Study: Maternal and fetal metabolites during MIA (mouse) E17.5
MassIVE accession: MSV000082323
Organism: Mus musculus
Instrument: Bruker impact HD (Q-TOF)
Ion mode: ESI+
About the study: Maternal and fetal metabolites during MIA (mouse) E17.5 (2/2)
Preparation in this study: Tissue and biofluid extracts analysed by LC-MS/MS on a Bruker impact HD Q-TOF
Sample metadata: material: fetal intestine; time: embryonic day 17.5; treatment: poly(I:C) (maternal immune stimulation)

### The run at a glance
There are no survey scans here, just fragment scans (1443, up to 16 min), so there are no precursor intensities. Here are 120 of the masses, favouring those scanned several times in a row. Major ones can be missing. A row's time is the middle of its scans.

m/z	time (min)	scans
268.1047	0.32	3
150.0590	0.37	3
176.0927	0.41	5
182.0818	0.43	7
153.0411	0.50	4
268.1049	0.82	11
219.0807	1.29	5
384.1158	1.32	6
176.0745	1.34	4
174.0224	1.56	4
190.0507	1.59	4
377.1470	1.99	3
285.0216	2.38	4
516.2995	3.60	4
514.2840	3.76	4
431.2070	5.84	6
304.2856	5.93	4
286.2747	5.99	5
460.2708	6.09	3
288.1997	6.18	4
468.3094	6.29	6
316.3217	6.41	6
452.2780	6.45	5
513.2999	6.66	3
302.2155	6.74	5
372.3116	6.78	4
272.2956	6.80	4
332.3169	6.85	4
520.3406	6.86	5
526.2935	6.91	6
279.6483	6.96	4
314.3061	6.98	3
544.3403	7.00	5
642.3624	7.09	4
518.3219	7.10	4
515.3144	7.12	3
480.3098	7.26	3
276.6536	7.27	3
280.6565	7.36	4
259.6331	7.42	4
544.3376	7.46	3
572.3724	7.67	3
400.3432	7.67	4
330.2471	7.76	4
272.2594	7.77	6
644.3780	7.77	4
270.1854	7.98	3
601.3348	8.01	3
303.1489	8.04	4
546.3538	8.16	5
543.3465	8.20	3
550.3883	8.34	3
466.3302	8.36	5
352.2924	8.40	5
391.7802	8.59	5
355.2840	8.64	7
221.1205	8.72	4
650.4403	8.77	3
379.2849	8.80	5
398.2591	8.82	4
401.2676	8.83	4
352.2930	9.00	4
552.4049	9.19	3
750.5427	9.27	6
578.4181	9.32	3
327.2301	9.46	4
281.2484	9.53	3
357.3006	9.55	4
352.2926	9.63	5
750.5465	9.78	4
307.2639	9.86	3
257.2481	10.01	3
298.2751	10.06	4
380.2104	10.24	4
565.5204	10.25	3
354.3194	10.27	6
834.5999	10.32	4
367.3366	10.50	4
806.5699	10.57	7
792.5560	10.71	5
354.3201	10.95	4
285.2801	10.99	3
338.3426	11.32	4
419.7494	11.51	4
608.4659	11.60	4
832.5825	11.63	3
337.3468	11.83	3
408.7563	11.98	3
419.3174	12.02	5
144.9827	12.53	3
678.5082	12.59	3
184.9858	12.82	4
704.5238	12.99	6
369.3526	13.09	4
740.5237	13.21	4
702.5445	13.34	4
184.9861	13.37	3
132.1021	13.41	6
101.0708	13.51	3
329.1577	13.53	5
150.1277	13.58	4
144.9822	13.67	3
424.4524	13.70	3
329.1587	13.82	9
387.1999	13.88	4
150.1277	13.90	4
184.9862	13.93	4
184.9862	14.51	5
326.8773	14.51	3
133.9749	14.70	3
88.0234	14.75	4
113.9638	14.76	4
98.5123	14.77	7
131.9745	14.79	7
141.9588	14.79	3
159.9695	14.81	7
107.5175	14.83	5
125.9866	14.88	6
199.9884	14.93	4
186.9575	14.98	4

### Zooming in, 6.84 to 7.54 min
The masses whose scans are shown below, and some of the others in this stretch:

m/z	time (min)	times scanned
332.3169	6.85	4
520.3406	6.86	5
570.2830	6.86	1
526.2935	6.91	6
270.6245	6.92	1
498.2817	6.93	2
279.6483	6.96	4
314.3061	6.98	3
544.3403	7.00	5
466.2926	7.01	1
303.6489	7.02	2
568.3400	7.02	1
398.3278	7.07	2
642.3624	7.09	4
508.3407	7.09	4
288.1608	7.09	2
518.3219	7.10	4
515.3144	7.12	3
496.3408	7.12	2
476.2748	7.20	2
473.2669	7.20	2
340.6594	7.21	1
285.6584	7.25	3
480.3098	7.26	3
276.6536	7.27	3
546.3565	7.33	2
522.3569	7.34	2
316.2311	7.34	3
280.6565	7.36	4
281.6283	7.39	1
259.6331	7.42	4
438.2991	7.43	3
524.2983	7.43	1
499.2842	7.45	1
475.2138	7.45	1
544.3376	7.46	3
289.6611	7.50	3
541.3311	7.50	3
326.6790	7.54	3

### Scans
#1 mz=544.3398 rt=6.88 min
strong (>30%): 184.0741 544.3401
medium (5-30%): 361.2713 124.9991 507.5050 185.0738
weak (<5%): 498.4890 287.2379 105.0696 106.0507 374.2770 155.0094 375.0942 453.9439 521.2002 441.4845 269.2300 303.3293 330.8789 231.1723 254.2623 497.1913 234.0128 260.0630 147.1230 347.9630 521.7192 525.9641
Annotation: C28H51NO7P+; most likely C28H50NO7P as [M+H]+. No structure assigned.
Peaks: 105.0696 = C8H9+; 124.9991 = C2H6O4P+; 184.0741 = C5H15NO4P+; 287.2379 = C20H31O+; 544.3401 = C28H51NO7P+ precursor

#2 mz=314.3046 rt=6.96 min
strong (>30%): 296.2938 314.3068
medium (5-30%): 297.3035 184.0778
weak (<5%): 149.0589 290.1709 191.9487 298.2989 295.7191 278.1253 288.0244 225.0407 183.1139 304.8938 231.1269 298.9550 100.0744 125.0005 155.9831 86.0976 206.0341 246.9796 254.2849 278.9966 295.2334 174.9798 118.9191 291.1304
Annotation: C19H40NO2+; most likely C19H39NO2 as [M+H]+. No structure assigned. This scan alone may not settle the call.
Peaks: 296.2938 = C19H38NO+ loss of H2O; 314.3068 = C19H40NO2+ precursor

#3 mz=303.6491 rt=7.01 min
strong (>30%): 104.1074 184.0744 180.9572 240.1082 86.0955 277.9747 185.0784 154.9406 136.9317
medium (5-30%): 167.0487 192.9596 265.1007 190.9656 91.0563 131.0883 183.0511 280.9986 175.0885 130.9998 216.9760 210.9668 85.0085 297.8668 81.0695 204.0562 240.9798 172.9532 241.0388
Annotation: Small ions: 81.0695 C6H9+. No confident formula. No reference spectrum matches.

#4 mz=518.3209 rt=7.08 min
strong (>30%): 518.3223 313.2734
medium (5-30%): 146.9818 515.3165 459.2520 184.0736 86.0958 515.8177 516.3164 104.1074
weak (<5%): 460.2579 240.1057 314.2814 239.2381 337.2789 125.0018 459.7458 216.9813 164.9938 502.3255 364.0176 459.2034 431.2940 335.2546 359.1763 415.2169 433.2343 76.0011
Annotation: Likely the lipid LPC 16:0 (C24H50NO7P, [M+Na]+).
Peaks: 86.0958 = C5H12N+; 104.1074 = C5H14NO+; 146.9818 = C2H5NaO4P+; 239.2381 = C16H31O+; 313.2734 = C19H37O3+; 335.2546 = C19H36NaO3+; 431.2940 = C23H44O5P+; 433.2343 = C19H39NaO7P+ loss of C5H11N; 518.3223 = C24H50NNaO7P+ precursor

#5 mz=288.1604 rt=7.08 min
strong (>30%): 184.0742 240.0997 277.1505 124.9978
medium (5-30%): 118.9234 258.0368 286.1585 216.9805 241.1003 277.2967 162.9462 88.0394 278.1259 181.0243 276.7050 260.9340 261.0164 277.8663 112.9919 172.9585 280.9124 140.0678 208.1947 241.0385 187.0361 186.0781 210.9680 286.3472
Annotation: Neutral losses: HPO3 to 208.1947. Small ions: 88.0394 C3H6NO2+. No confident formula. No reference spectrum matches.

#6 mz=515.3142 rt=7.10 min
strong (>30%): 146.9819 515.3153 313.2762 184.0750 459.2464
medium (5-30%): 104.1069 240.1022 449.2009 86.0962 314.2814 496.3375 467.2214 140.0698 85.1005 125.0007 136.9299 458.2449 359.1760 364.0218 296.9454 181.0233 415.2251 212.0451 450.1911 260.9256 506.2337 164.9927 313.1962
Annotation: Small ions: 104.1069 C5H14NO+, 86.0962 C5H12N+, 85.1005 C6H13+. No confident formula. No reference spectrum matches.

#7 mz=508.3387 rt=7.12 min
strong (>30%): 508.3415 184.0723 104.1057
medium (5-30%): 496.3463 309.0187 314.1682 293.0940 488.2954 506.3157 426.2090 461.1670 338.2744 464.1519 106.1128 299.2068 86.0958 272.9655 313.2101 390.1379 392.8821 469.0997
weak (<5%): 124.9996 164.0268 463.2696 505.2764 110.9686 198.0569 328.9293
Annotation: Best ion formula, uncertain: C25H51NO7P+.

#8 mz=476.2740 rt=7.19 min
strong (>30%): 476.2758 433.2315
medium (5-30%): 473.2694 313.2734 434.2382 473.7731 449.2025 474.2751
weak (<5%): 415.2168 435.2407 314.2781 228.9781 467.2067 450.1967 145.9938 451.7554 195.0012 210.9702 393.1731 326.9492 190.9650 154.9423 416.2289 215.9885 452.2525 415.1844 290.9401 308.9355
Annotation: Likely the lipid LPE 16:0 (C21H44NO7P, [M+Na]+).
Peaks: 313.2734 = C19H37O3+; 433.2315 = C19H39NaO7P+ loss of C2H5N; 476.2758 = C21H44NNaO7P+ precursor

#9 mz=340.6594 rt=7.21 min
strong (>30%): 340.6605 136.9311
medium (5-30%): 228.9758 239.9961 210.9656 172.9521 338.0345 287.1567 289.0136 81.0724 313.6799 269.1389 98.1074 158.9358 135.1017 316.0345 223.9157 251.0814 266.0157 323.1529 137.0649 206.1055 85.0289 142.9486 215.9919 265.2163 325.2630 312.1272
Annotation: Small ions: 135.1017 C6H15O3+, 85.0289 C4H5O2+. No confident formula. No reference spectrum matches.

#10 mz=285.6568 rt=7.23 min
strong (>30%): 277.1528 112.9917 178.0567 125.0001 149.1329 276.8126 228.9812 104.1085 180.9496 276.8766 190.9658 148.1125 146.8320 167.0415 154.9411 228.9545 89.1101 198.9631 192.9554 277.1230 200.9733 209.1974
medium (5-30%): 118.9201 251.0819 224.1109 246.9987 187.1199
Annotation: No confident formula. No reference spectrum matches.

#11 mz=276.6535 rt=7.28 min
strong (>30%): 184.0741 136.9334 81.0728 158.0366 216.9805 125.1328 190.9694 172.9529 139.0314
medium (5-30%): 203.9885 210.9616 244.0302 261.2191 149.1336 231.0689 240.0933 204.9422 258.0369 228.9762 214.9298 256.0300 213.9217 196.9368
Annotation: No confident formula. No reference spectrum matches.

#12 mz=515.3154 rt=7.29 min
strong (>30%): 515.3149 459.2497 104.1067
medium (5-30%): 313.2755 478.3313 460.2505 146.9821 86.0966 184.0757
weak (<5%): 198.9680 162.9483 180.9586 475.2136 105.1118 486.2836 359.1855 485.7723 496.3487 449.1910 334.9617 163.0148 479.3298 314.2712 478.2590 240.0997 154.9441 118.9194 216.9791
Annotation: Small ions: 104.1067 C5H14NO+, 86.0966 C5H12N+. No confident formula. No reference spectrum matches.

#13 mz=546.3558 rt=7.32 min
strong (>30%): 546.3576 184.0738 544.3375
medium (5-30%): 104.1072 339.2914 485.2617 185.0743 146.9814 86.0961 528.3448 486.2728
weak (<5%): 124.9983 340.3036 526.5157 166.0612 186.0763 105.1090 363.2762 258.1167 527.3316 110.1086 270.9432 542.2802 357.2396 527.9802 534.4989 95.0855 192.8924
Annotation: C28H53NO7P+; most likely C28H52NO7P as [M+H]+. No structure assigned. Class: Glycerophospholipids.
Peaks: 86.0961 = C5H12N+; 104.1072 = C5H14NO+; 184.0738 = C5H15NO4P+; 339.2914 = C21H39O3+; 528.3448 = C28H51NO6P+ loss of H2O; 546.3576 = C28H53NO7P+ precursor

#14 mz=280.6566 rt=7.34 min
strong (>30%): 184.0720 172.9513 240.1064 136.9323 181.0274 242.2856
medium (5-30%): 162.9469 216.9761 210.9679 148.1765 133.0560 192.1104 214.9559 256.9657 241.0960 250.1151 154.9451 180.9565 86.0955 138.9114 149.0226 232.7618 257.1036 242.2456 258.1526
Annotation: Reads as inorganic or metal-containing ion. This scan alone may not settle the call.

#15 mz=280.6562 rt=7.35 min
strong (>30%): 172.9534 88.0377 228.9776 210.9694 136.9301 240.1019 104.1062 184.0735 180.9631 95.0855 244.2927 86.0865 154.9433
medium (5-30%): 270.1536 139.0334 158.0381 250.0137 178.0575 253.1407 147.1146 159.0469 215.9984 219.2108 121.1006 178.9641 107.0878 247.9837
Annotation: Reads as inorganic or metal-containing ion. This scan alone may not settle the call.

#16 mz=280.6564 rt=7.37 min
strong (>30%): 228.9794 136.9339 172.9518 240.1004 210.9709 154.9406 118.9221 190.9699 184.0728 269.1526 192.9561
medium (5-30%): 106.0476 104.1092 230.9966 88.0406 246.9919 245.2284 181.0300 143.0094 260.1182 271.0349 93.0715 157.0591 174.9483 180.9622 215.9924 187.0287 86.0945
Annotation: Reads as inorganic or metal-containing ion. This scan alone may not settle the call.

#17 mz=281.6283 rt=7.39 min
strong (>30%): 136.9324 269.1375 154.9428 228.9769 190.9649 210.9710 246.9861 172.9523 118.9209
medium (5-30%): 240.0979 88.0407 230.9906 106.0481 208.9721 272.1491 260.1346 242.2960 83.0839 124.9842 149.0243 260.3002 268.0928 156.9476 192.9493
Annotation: Reads as inorganic or metal-containing ion. This scan alone may not settle the call.

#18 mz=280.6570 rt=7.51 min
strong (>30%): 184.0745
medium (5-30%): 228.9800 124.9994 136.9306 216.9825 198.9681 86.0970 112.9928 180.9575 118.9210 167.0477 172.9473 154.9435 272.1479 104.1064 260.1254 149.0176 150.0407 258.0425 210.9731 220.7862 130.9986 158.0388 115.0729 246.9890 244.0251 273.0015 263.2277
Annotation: Reads as inorganic or metal-containing ion. This scan alone may not settle the call.

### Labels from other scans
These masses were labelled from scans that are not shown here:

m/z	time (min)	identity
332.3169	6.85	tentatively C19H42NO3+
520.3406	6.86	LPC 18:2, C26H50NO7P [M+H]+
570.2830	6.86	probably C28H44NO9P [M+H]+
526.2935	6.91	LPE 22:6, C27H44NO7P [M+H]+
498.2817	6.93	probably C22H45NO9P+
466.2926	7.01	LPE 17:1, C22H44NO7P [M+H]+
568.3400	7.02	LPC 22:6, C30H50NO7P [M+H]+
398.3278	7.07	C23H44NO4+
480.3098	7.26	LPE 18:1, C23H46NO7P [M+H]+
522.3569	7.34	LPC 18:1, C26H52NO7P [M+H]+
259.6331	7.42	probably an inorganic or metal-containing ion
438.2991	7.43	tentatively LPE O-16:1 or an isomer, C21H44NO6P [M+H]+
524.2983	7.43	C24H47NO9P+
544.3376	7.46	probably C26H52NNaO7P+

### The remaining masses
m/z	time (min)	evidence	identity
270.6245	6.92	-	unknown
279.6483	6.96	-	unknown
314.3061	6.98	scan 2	probably C19H39NO2 [M+H]+
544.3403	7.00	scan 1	probably C28H50NO7P [M+H]+
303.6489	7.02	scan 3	unknown
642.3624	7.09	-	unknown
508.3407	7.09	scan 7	tentatively C25H51NO7P+
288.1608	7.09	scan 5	unknown
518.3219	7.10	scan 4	likely LPC 16:0, C24H50NO7P [M+Na]+
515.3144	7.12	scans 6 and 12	unknown
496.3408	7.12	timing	probably [M+H]+ of the molecule that gives 518.3219 (likely LPC 16:0)
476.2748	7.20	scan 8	likely LPE 16:0, C21H44NO7P [M+Na]+
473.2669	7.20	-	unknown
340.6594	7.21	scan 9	unknown
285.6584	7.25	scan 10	unknown
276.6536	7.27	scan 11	unknown
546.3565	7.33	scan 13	probably C28H52NO7P [M+H]+
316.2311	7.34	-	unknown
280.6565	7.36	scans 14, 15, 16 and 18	probably an inorganic or metal-containing ion
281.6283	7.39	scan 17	probably an inorganic or metal-containing ion
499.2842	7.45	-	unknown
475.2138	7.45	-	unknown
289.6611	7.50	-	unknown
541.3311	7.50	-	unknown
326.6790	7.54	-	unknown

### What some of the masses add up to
- At 7.10 min, 2 masses probably come from one molecule, likely LPC 16:0 (C24H50NO7P): 518.3219 [M+Na]+ and 496.3408 [M+H]+.